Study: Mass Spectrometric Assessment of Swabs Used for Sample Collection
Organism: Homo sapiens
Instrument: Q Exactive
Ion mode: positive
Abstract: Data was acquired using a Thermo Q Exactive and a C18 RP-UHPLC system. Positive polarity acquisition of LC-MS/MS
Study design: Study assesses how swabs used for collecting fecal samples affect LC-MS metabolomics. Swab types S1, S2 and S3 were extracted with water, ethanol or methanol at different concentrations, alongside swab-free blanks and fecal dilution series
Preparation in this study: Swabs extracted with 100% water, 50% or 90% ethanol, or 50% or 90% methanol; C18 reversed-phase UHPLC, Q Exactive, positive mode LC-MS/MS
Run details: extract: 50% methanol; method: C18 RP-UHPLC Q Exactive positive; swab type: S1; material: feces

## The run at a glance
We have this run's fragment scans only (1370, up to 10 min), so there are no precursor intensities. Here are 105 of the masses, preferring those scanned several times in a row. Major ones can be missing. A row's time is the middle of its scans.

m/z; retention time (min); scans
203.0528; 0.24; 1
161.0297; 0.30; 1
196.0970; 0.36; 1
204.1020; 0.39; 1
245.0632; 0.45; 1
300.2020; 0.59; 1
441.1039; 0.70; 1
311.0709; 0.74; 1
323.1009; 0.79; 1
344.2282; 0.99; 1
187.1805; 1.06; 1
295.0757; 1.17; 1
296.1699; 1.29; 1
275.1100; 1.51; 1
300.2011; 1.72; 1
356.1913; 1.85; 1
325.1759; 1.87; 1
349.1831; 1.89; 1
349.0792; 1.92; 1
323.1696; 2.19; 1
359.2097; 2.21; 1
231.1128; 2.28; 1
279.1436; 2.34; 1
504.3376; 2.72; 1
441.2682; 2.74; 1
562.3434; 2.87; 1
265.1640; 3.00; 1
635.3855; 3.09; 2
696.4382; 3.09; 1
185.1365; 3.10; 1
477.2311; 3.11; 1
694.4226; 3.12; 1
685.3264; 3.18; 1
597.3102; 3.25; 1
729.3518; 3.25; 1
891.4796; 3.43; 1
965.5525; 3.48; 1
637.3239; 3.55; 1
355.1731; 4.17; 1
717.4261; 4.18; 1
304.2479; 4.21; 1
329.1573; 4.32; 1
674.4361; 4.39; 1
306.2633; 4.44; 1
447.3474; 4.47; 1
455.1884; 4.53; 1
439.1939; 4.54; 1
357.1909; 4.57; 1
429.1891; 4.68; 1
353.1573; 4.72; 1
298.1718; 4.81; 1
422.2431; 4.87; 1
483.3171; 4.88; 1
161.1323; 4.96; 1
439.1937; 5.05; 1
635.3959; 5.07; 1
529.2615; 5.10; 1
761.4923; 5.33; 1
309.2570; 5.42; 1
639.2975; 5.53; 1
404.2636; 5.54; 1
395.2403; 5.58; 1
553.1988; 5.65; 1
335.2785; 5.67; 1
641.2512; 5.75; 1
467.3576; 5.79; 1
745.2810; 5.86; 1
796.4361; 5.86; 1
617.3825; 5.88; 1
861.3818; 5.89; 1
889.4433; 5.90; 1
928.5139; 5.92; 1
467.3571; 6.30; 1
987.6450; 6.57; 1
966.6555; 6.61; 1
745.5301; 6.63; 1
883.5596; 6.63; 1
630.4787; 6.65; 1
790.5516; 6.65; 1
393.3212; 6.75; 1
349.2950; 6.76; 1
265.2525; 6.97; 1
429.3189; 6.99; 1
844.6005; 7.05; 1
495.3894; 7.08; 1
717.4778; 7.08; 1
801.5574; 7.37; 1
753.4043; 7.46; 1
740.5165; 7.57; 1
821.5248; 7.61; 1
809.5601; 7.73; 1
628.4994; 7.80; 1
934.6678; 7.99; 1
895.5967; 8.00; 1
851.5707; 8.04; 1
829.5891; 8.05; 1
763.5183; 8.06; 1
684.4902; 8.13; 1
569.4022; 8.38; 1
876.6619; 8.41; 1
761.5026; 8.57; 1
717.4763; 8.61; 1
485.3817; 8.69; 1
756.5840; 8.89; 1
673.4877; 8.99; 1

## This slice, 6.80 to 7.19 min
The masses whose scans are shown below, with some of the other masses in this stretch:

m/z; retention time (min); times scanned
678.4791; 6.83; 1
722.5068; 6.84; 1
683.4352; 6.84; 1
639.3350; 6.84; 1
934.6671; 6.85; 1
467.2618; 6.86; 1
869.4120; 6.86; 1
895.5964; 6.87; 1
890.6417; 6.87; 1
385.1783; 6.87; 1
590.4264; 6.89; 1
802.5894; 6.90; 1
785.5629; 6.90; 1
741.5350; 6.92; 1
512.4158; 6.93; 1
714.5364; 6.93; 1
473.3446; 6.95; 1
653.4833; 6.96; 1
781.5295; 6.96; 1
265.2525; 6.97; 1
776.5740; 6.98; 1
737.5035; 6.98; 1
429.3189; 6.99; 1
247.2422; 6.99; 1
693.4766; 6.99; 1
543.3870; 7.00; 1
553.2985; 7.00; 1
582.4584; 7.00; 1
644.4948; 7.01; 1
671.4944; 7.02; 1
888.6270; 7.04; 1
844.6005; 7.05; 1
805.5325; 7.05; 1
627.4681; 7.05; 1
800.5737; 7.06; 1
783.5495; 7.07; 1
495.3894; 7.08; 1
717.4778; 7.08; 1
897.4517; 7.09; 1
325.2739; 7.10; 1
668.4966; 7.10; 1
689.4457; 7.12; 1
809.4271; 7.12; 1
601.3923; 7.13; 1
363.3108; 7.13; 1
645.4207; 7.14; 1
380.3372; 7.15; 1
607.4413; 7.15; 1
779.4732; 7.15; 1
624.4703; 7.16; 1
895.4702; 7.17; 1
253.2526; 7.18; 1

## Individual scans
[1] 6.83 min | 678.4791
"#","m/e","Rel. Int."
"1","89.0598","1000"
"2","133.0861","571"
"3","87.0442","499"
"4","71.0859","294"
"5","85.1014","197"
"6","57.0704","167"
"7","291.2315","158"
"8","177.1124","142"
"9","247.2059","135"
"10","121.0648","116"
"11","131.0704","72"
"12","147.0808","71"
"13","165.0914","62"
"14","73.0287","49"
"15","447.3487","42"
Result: [M+NH4]+ of C35H64O11; a weak lead is CCCCCCCCCc1ccc(OCCOCCOCCOCCOCCOCCOCCOCCOCCOCCO)cc1 or something close to it. Estimated probability 0.52.
Peak formulas, by exact mass: 57.0704 C4H9+; 71.0859 C5H11+; 73.0287 C3H5O2+; 85.1014 C6H13+; 87.0442 C4H7O2+; 89.0598 C4H9O2+; 121.0648 C8H9O+; 131.0704 C6H11O3+; 147.0808 C10H11O+; 165.0914 C10H13O2+; 247.2059 C17H27O+; 291.2315 C19H31O2+
Ranked candidates for C35H64O11 [M+NH4]+: CCCCCCCCCc1ccc(OCCOCCOCCOCCOCCOCCOCCOCCOCCOCCO)cc1 17%; CCCCCCC(C)(C)c1ccc(OCCOCCOCCOCCOCCOCCOCCOCCOCCOCCO)cc1 14%; CC(C)CC(C)CC(C)c1ccc(OCCOCCOCCOCCOCCOCCOCCOCCOCCOCCO)cc1 6%; other 63%

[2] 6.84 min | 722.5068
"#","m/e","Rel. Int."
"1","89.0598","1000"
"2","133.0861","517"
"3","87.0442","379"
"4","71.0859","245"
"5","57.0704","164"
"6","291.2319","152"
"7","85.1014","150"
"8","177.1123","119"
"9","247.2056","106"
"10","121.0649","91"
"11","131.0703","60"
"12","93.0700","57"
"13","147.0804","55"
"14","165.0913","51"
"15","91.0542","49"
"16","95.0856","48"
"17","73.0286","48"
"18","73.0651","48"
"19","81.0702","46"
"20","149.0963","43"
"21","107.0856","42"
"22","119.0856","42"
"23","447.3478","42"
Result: [M+NH4]+ of C37H68O12; a weak lead is CCCCCCCCCc1ccc(OCCOCCOCCOCCOCCOCCOCCOCCOCCOCCOCCO)cc1 or something close to it. Estimated probability 0.52.
Peak formulas, by exact mass: 57.0704 C4H9+; 71.0859 C5H11+; 73.0286 C3H5O2+; 73.0651 C4H9O+; 81.0702 C6H9+; 85.1014 C6H13+; 87.0442 C4H7O2+; 89.0598 C4H9O2+; 91.0542 C7H7+; 93.0700 C7H9+; 95.0856 C7H11+; 107.0856 C8H11+; 119.0856 C9H11+; 121.0649 C8H9O+; 131.0703 C6H11O3+; 147.0804 C10H11O+; 149.0963 C10H13O+; 165.0913 C10H13O2+; 247.2056 C17H27O+; 291.2319 C19H31O2+
Ranked candidates for C37H68O12 [M+NH4]+: CCCCCCCCCc1ccc(OCCOCCOCCOCCOCCOCCOCCOCCOCCOCCOCCO)cc1 37%; CCCCCCC(C)(C)c1ccc(OCCOCCOCCOCCOCCOCCOCCOCCOCCOCCOCCO)cc1 11%; CCC(C)CCC(CC)c1ccc(OCCOCCOCCOCCOCCOCCOCCOCCOCCOCCOCCO)cc1 6%; other 46%

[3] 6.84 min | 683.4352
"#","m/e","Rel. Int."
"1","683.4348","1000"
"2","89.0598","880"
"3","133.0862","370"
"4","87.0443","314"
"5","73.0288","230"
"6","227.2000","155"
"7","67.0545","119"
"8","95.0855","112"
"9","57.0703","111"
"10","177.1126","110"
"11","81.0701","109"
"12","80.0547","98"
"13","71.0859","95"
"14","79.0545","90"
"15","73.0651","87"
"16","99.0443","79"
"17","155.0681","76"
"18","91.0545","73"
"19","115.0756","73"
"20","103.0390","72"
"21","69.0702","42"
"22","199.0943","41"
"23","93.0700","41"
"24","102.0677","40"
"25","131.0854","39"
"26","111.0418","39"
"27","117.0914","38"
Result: Comes out with scan 1, and the two masses fit one molecule, C35H64O11, as [M+NH4]+ there and [M+Na]+ here. [M+Na]+ of C35H64O11; a weak lead is CCCCCCCCCc1ccc(OCCOCCOCCOCCOCCOCCOCCOCCOCCOCCO)cc1 or something close to it. This ion alone may not settle the call. Estimated probability 0.50.
Peak formulas, by exact mass: 57.0703 C4H9+; 67.0545 C5H7+; 69.0702 C5H9+; 71.0859 C5H11+; 73.0288 C3H5O2+; 73.0651 C4H9O+; 79.0545 C6H7+; 81.0701 C6H9+; 87.0443 C4H7O2+; 89.0598 C4H9O2+; 91.0545 C7H7+; 93.0700 C7H9+; 95.0855 C7H11+; 99.0443 C5H7O2+; 103.0390 C4H7O3+; 111.0418 C4H8NaO2+; 115.0756 C6H11O2+; 117.0914 C6H13O2+; 131.0854 C10H11+; 155.0681 C6H12NaO3+; 199.0943 C8H16NaO4+; 227.2000 C14H27O2+; 683.4348 C35H64NaO11+ precursor

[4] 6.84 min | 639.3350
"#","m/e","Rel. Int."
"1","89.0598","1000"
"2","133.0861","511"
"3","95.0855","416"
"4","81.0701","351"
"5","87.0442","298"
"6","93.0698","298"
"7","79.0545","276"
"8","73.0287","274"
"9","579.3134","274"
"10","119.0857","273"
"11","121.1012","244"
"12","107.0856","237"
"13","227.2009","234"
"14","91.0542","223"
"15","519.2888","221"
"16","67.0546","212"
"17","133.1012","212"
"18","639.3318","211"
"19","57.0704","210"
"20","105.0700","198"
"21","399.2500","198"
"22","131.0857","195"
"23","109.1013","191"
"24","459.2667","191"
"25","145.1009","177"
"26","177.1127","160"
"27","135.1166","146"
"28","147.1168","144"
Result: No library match. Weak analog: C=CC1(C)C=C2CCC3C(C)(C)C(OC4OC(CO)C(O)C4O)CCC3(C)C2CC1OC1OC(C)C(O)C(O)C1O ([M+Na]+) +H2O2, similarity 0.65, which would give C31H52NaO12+. Candidate ion formulas, none certain: C31H52NaO12+ 0.11. Mass differences fit C2H4O2 to 579.3134. By mass alone: 147.1168 C11H15+, 145.1009 C11H13+, 135.1166 C10H15+, 131.0857 C10H11+, 121.1012 C9H13+, 119.0857 C9H11+, 109.1013 C8H13+, 107.0856 C8H11+, 105.0700 C8H9+, 95.0855 C7H11+, 93.0698 C7H9+, 91.0542 C7H7+, 89.0598 C4H9O2+, 87.0442 C4H7O2+, 81.0701 C6H9+, 79.0545 C6H7+, 73.0287 C3H5O2+, 67.0546 C5H7+, 57.0704 C4H9+.

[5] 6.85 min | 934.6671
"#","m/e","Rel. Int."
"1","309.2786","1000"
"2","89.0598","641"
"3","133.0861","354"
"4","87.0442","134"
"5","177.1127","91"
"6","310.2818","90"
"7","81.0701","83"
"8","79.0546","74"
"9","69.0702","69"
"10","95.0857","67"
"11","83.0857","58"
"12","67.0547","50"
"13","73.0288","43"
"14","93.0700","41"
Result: Tentative composition C46H96NO17+. This ion alone may not settle the call. Estimated probability 0.52.
Peak formulas, by exact mass: 67.0547 C5H7+; 69.0702 C5H9+; 73.0288 C3H5O2+; 79.0546 C6H7+; 81.0701 C6H9+; 83.0857 C6H11+; 87.0442 C4H7O2+; 89.0598 C4H9O2+; 93.0700 C7H9+; 95.0857 C7H11+; 309.2786 C20H37O2+

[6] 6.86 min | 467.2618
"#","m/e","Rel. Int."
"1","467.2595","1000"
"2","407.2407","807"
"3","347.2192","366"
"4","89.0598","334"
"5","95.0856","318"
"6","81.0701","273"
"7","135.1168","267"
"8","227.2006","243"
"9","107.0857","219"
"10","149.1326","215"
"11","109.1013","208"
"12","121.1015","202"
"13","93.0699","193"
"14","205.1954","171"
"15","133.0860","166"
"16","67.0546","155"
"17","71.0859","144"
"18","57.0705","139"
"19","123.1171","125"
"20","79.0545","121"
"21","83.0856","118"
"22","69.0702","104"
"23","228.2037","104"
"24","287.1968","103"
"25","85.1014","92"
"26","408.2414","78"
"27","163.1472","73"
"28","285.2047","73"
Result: Ion C23H40NaO8+, likely [M+Na]+ of C23H40O8; structure open. Estimated probability 0.75.
Peak formulas, by exact mass: 57.0705 C4H9+; 67.0546 C5H7+; 69.0702 C5H9+; 71.0859 C5H11+; 79.0545 C6H7+; 81.0701 C6H9+; 83.0856 C6H11+; 85.1014 C6H13+; 89.0598 C4H9O2+; 93.0699 C7H9+; 95.0856 C7H11+; 107.0857 C8H11+; 109.1013 C8H13+; 121.1015 C9H13+; 123.1171 C9H15+; 135.1168 C10H15+; 149.1326 C11H17+; 205.1954 C15H25+; 227.2006 C14H27O2+; 285.2047 C14H30NaO4+; 347.2192 C19H32NaO4+; 407.2407 C21H36NaO6+; 467.2595 C23H40NaO8+ precursor

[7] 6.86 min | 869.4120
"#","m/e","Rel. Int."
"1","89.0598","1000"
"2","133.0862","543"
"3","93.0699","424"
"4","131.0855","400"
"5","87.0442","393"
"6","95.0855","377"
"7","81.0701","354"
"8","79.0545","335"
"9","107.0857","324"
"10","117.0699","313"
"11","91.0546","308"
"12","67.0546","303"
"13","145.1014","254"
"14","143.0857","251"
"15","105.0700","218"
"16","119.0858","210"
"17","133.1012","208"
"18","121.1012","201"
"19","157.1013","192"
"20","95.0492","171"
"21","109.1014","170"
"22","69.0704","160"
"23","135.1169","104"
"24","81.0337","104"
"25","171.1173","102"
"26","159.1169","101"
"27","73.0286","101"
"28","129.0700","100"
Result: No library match. No confident formula. By mass alone: 171.1173 C13H15+, 159.1169 C12H15+, 157.1013 C12H13+, 145.1014 C11H13+, 143.0857 C11H11+, 135.1169 C10H15+, 131.0855 C10H11+, 129.0700 C10H9+, 121.1012 C9H13+, 119.0858 C9H11+, 117.0699 C9H9+, 109.1014 C8H13+, 107.0857 C8H11+, 105.0700 C8H9+, 95.0855 C7H11+, 95.0492 C6H7O+, 93.0699 C7H9+, 91.0546 C7H7+, 89.0598 C4H9O2+, 87.0442 C4H7O2+, 81.0701 C6H9+, 81.0337 C5H5O+, 79.0545 C6H7+, 73.0286 C3H5O2+, 69.0704 C5H9+, 67.0546 C5H7+.

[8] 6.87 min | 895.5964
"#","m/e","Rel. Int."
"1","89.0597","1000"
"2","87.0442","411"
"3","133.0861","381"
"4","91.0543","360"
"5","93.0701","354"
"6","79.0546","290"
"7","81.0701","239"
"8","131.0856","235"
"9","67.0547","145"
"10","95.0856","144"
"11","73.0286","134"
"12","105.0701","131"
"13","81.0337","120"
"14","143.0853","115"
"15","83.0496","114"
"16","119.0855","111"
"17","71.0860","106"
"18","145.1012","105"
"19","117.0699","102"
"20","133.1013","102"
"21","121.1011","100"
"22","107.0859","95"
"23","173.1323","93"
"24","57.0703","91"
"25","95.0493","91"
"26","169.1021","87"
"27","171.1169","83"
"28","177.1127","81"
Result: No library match. No confident formula. By mass alone: 173.1323 C13H17+, 171.1169 C13H15+, 145.1012 C11H13+, 143.0853 C11H11+, 131.0856 C10H11+, 121.1011 C9H13+, 119.0855 C9H11+, 117.0699 C9H9+, 107.0859 C8H11+, 105.0701 C8H9+, 95.0856 C7H11+, 95.0493 C6H7O+, 93.0701 C7H9+, 91.0543 C7H7+, 89.0597 C4H9O2+, 87.0442 C4H7O2+, 83.0496 C5H7O+, 81.0701 C6H9+, 81.0337 C5H5O+, 79.0546 C6H7+, 73.0286 C3H5O2+, 71.0860 C5H11+, 67.0547 C5H7+, 57.0703 C4H9+.

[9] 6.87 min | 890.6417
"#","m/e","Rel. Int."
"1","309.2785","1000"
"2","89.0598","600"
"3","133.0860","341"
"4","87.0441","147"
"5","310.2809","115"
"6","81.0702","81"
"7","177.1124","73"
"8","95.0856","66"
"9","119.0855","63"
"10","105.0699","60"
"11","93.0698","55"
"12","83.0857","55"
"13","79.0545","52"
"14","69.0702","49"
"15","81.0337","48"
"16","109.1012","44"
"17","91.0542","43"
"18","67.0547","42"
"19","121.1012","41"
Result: Tentative composition C44H92NO16+. This ion alone may not settle the call. Estimated probability 0.62.
Peak formulas, by exact mass: 67.0547 C5H7+; 69.0702 C5H9+; 79.0545 C6H7+; 81.0337 C5H5O+; 81.0702 C6H9+; 83.0857 C6H11+; 87.0441 C4H7O2+; 89.0598 C4H9O2+; 91.0542 C7H7+; 93.0698 C7H9+; 95.0856 C7H11+; 105.0699 C8H9+; 109.1012 C8H13+; 119.0855 C9H11+; 121.1012 C9H13+; 309.2785 C20H37O2+

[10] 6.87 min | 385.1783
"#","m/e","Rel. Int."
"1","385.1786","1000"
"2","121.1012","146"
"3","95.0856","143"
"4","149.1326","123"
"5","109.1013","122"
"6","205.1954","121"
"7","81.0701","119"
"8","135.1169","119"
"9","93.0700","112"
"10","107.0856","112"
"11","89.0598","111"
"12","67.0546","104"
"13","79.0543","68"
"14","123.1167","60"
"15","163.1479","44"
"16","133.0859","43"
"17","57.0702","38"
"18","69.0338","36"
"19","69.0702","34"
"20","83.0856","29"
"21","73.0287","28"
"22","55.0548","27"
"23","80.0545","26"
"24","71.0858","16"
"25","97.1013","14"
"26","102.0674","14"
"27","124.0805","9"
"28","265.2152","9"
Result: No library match. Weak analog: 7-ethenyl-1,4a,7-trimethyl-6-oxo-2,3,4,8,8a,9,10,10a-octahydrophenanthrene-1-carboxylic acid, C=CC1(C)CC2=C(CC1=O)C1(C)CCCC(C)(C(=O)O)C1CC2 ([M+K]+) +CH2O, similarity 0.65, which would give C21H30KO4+. No confident formula. By mass alone: 163.1479 C12H19+, 149.1326 C11H17+, 135.1169 C10H15+, 123.1167 C9H15+, 121.1012 C9H13+, 109.1013 C8H13+, 107.0856 C8H11+, 97.1013 C7H13+, 95.0856 C7H11+, 93.0700 C7H9+, 89.0598 C4H9O2+, 83.0856 C6H11+, 81.0701 C6H9+, 79.0543 C6H7+, 73.0287 C3H5O2+, 71.0858 C5H11+, 69.0702 C5H9+, 69.0338 C4H5O+, 67.0546 C5H7+, 57.0702 C4H9+, 55.0548 C4H7+.

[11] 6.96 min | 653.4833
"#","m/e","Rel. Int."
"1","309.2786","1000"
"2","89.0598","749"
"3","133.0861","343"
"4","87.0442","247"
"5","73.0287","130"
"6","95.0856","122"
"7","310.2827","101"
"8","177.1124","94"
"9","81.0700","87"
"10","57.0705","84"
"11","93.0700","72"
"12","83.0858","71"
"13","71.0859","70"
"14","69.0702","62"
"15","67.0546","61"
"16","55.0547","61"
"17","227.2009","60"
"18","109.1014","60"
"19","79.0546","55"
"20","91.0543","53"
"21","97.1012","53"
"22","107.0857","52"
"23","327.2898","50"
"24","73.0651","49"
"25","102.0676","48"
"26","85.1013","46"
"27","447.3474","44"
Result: Tentative composition C34H69O11+. This ion alone may not settle the call. Estimated probability 0.59.
Peak formulas, by exact mass: 55.0547 C4H7+; 57.0705 C4H9+; 67.0546 C5H7+; 69.0702 C5H9+; 71.0859 C5H11+; 73.0287 C3H5O2+; 73.0651 C4H9O+; 79.0546 C6H7+; 81.0700 C6H9+; 83.0858 C6H11+; 85.1013 C6H13+; 87.0442 C4H7O2+; 89.0598 C4H9O2+; 91.0543 C7H7+; 93.0700 C7H9+; 95.0856 C7H11+; 97.1012 C7H13+; 107.0857 C8H11+; 109.1014 C8H13+; 227.2009 C14H27O2+; 309.2786 C20H37O2+; 327.2898 C20H39O3+

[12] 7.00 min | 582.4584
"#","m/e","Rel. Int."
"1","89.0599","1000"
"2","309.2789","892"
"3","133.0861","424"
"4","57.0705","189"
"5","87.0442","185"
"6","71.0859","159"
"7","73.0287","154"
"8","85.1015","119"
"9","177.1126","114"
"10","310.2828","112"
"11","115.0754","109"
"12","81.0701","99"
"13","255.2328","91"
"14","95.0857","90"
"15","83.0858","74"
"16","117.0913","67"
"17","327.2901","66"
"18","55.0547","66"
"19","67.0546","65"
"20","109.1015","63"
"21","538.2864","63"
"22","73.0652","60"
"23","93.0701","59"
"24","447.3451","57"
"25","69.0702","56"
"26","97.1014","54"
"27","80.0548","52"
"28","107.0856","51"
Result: Tentative composition C30H64NO9+. This ion alone may not settle the call. Estimated probability 0.75.
Peak formulas, by exact mass: 55.0547 C4H7+; 57.0705 C4H9+; 67.0546 C5H7+; 69.0702 C5H9+; 71.0859 C5H11+; 73.0287 C3H5O2+; 73.0652 C4H9O+; 81.0701 C6H9+; 83.0858 C6H11+; 85.1015 C6H13+; 87.0442 C4H7O2+; 89.0599 C4H9O2+; 93.0701 C7H9+; 95.0857 C7H11+; 97.1014 C7H13+; 107.0856 C8H11+; 109.1015 C8H13+; 115.0754 C6H11O2+; 117.0913 C6H13O2+; 255.2328 C16H31O2+; 309.2789 C20H37O2+

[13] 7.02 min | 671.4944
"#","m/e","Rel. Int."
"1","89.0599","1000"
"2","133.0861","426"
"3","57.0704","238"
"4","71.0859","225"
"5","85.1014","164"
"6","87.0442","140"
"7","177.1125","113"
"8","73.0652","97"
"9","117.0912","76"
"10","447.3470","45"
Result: [M+H]+ of C34H70O12; a weak lead is CCCCCCCCCCCCOCCOCCOCCOCCOCCOCCOCCOCCOCCOCCOCCO or something close to it. Estimated probability 0.52.
Peak formulas, by exact mass: 57.0704 C4H9+; 71.0859 C5H11+; 73.0652 C4H9O+; 85.1014 C6H13+; 87.0442 C4H7O2+; 89.0599 C4H9O2+; 117.0912 C6H13O2+

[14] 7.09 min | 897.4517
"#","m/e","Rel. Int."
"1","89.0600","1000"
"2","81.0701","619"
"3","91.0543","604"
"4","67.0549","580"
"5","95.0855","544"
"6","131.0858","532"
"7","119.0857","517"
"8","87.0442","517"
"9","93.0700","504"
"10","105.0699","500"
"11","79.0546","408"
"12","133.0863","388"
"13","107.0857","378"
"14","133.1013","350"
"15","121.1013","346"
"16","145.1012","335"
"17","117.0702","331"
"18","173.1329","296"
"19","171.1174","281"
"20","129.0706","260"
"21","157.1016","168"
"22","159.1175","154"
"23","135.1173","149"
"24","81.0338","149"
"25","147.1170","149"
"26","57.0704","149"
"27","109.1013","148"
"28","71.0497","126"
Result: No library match. No confident formula. By mass alone: 173.1329 C13H17+, 171.1174 C13H15+, 159.1175 C12H15+, 157.1016 C12H13+, 147.1170 C11H15+, 145.1012 C11H13+, 135.1173 C10H15+, 131.0858 C10H11+, 129.0706 C10H9+, 121.1013 C9H13+, 119.0857 C9H11+, 117.0702 C9H9+, 109.1013 C8H13+, 107.0857 C8H11+, 105.0699 C8H9+, 95.0855 C7H11+, 93.0700 C7H9+, 91.0543 C7H7+, 89.0600 C4H9O2+, 87.0442 C4H7O2+, 81.0701 C6H9+, 81.0338 C5H5O+, 79.0546 C6H7+, 71.0497 C4H7O+, 67.0549 C5H7+, 57.0704 C4H9+.

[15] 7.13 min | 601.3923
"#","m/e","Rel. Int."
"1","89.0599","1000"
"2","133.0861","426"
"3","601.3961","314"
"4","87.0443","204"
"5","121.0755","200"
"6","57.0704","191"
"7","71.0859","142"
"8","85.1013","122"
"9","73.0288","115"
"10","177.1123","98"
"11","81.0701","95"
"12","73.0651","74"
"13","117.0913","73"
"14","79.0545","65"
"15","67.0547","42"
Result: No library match. Candidate ion formulas, none certain: C32H57O10+ 0.09. By mass alone: 117.0913 C6H13O2+, 89.0599 C4H9O2+, 87.0443 C4H7O2+, 85.1013 C6H13+, 81.0701 C6H9+, 79.0545 C6H7+, 73.0651 C4H9O+, 73.0288 C3H5O2+, 71.0859 C5H11+, 57.0704 C4H9+.

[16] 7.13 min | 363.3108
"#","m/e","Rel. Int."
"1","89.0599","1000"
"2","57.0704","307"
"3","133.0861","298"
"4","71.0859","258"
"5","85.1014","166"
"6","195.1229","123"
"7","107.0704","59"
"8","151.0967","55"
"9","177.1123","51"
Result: 3,6,9,12-Tetraoxatetracosan-1-ol, C20H42O5, [M+H]+, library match (level 2). SMILES CCCCCCCCCCCCOCCOCCOCCOCCO Chain, branch and double-bond positions are not determined.
Peak formulas, by exact mass: 57.0704 C4H9+; 71.0859 C5H11+; 85.1014 C6H13+; 107.0704 C4H11O3+; 151.0967 C6H15O4+; 195.1229 C8H19O5+

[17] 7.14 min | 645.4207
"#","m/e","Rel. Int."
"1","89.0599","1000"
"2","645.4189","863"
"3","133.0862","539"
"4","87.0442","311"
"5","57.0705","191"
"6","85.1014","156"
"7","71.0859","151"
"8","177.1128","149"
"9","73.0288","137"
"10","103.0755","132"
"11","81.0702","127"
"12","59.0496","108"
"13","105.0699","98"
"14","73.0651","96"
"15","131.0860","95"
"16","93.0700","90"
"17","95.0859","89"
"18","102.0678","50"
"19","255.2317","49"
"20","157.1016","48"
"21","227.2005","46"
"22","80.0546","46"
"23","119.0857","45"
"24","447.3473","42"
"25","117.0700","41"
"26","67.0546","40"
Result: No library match. Candidate ion formulas, none certain: C34H61O11+ 0.79. If right, neutral C34H60O11, [M+H]+. If C34H61O11+: peaks explained: 447.3473 C28H47O4+, 255.2317 C16H31O2+, 227.2005 C14H27O2+, 157.1016 C12H13+, 131.0860 C10H11+, 119.0857 C9H11+, 117.0700 C9H9+, 105.0699 C8H9+, 103.0755 C5H11O2+, 95.0859 C7H11+, 93.0700 C7H9+, 89.0599 C4H9O2+, 87.0442 C4H7O2+, 85.1014 C6H13+, 81.0702 C6H9+, 73.0651 C4H9O+, 73.0288 C3H5O2+, 71.0859 C5H11+, 67.0546 C5H7+, 59.0496 C3H7O+, 57.0705 C4H9+.

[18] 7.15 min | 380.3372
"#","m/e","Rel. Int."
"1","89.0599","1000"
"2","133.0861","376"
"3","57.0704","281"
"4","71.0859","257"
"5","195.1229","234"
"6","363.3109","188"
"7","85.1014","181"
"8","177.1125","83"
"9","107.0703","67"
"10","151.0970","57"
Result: Elutes with scan 16, and together they fit one molecule, C20H42O5, as [M+H]+ there and [M+NH4]+ here. [M+NH4]+ of C20H42O5; probably 3,6,9,12-Tetraoxatetracosan-1-ol, CCCCCCCCCCCCOCCOCCOCCOCCO or a near isomer. Estimated probability 0.81.
Peak formulas, by exact mass: 57.0704 C4H9+; 71.0859 C5H11+; 85.1014 C6H13+; 107.0703 C4H11O3+; 151.0970 C6H15O4+; 195.1229 C8H19O5+; 363.3109 C20H43O5+

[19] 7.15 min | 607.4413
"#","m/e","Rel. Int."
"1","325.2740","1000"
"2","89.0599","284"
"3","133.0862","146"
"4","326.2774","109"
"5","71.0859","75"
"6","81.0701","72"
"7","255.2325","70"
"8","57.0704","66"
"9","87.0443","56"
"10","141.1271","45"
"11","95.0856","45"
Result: Tentative composition C32H63O10+. This ion alone may not settle the call. Estimated probability 0.65.
Peak formulas, by exact mass: 57.0704 C4H9+; 71.0859 C5H11+; 81.0701 C6H9+; 87.0443 C4H7O2+; 89.0599 C4H9O2+; 95.0856 C7H11+; 141.1271 C9H17O+; 255.2325 C16H31O2+; 325.2740 C20H37O3+

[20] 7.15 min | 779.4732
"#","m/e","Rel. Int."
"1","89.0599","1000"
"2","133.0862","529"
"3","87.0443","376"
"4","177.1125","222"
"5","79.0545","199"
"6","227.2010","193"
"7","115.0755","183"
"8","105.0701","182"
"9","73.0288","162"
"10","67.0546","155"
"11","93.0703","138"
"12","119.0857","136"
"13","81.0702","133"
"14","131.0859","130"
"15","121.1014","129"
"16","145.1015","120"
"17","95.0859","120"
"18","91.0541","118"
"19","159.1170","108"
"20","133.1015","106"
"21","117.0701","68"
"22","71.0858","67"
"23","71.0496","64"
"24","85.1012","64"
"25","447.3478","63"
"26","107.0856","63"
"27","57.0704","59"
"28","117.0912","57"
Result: Ion C37H72NaO15+, likely [M+Na]+ of C37H72O15; structure open. This ion alone may not settle the call. Estimated probability 0.89.
Peak formulas, by exact mass: 57.0704 C4H9+; 67.0546 C5H7+; 71.0496 C4H7O+; 71.0858 C5H11+; 73.0288 C3H5O2+; 79.0545 C6H7+; 81.0702 C6H9+; 85.1012 C6H13+; 87.0443 C4H7O2+; 89.0599 C4H9O2+; 91.0541 C7H7+; 93.0703 C7H9+; 95.0859 C7H11+; 105.0701 C8H9+; 107.0856 C8H11+; 115.0755 C6H11O2+; 117.0701 C9H9+; 117.0912 C6H13O2+; 119.0857 C9H11+; 121.1014 C9H13+; 131.0859 C10H11+; 145.1015 C11H13+; 159.1170 C12H15+; 227.2010 C14H27O2+

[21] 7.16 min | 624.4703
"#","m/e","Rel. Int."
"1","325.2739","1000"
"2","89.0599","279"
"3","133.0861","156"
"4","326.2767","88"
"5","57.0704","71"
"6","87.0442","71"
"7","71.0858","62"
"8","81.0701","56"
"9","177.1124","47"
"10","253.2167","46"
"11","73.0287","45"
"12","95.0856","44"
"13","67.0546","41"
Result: Tentative composition C32H66NO10+. Estimated probability 0.59.
Peak formulas, by exact mass: 57.0704 C4H9+; 67.0546 C5H7+; 71.0858 C5H11+; 73.0287 C3H5O2+; 81.0701 C6H9+; 87.0442 C4H7O2+; 89.0599 C4H9O2+; 95.0856 C7H11+; 253.2167 C16H29O2+; 325.2739 C20H37O3+

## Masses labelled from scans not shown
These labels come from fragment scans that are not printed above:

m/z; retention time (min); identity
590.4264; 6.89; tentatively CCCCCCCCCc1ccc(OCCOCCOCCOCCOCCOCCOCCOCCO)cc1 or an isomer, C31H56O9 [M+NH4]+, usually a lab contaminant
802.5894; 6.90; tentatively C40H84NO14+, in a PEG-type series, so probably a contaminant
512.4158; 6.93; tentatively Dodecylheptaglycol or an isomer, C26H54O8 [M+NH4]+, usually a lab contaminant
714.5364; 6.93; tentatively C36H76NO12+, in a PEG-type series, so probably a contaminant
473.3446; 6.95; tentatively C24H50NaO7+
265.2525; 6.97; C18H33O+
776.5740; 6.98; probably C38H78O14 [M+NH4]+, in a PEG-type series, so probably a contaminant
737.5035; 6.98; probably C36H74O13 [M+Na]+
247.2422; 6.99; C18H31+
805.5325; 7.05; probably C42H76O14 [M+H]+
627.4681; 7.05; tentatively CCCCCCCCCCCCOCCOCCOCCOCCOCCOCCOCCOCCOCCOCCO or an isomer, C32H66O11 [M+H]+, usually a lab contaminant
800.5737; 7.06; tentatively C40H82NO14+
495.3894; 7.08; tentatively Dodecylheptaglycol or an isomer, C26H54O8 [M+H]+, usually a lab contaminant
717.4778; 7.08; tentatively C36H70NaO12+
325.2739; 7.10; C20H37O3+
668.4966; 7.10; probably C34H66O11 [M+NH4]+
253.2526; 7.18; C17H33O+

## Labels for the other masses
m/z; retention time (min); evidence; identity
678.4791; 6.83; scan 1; tentatively CCCCCCCCCc1ccc(OCCOCCOCCOCCOCCOCCOCCOCCOCCOCCO)cc1 or an isomer, C35H64O11 [M+NH4]+, usually a lab contaminant
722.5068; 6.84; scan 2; tentatively CCCCCCCCCc1ccc(OCCOCCOCCOCCOCCOCCOCCOCCOCCOCCOCCO)cc1 or an isomer, C37H68O12 [M+NH4]+, usually a lab contaminant
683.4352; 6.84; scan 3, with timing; probably [M+Na]+ of the molecule that gives 678.4791 (C35H64O11), usually a lab contaminant
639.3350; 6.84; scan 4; unassigned
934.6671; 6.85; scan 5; tentatively C46H96NO17+, in a PEG-type series, so probably a contaminant
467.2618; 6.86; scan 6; probably C23H40O8 [M+Na]+
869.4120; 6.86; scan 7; unassigned
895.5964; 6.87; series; likely an ethoxylated polymer, one of a series with steps of C2H4O
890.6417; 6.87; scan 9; tentatively C44H92NO16+, in a PEG-type series, so probably a contaminant
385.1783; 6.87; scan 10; unassigned
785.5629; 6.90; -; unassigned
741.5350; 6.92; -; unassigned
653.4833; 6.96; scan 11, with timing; probably [M+H-H2O]+ of the molecule that gives 671.4944 (C34H70O12), usually a lab contaminant
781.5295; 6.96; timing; probably [M+Na]+ of the molecule that gives 776.5740 (C38H78O14), in a PEG-type series, so probably a contaminant
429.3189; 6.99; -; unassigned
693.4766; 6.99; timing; probably [M+Na]+ of the molecule that gives 671.4944 (C34H70O12), usually a lab contaminant
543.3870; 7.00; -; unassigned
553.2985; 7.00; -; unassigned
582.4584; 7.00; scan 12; tentatively C30H64NO9+, in a PEG-type series, so probably a contaminant
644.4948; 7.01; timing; probably [M+NH4]+ of the molecule that gives 627.4681 (tentatively CCCCCCCCCCCCOCCOCCOCCOCCOCCOCCOCCOCCOCCOCCO or an isomer), usually a lab contaminant
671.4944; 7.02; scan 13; tentatively CCCCCCCCCCCCOCCOCCOCCOCCOCCOCCOCCOCCOCCOCCOCCO or an isomer, C34H70O12 [M+H]+, usually a lab contaminant
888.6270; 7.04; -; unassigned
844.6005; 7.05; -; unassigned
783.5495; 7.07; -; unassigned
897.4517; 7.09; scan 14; unassigned
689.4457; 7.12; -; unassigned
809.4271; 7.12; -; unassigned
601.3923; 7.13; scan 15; unassigned
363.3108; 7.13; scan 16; putatively 3,6,9,12-Tetraoxatetracosan-1-ol or an isomer, C20H42O5 [M+H]+, usually a lab contaminant
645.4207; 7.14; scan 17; unassigned
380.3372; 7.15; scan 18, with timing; probably [M+NH4]+ of the molecule that gives 363.3108 (putatively 3,6,9,12-Tetraoxatetracosan-1-ol or an isomer), usually a lab contaminant
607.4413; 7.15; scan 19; tentatively C32H63O10+
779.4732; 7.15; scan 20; probably C37H72O15 [M+Na]+
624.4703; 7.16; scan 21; tentatively C32H66NO10+
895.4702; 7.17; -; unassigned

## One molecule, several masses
- At 6.83 min, 2 masses probably come from one molecule, tentatively CCCCCCCCCc1ccc(OCCOCCOCCOCCOCCOCCOCCOCCOCCOCCO)cc1 or an isomer (C35H64O11), usually a lab contaminant: 678.4791 [M+NH4]+ and 683.4352 [M+Na]+.
- At 6.98 min, 2 masses probably come from one molecule, C38H78O14, in a PEG-type series, so probably a contaminant: 776.5740 [M+NH4]+ and 781.5295 [M+Na]+.
- At 7.02 min, 3 masses probably come from one molecule, tentatively CCCCCCCCCCCCOCCOCCOCCOCCOCCOCCOCCOCCOCCOCCOCCO or an isomer (C34H70O12), usually a lab contaminant: 671.4944 [M+H]+, 693.4766 [M+Na]+ and 653.4833 [M+H-H2O]+.
- At 7.05 min, 2 masses probably come from one molecule, tentatively CCCCCCCCCCCCOCCOCCOCCOCCOCCOCCOCCOCCOCCOCCO or an isomer (C32H66O11), usually a lab contaminant: 627.4681 [M+H]+ and 644.4948 [M+NH4]+.
- At 7.13 min, 2 masses probably come from one molecule, putatively 3,6,9,12-Tetraoxatetracosan-1-ol or an isomer (C20H42O5), usually a lab contaminant: 363.3108 [M+H]+ and 380.3372 [M+NH4]+.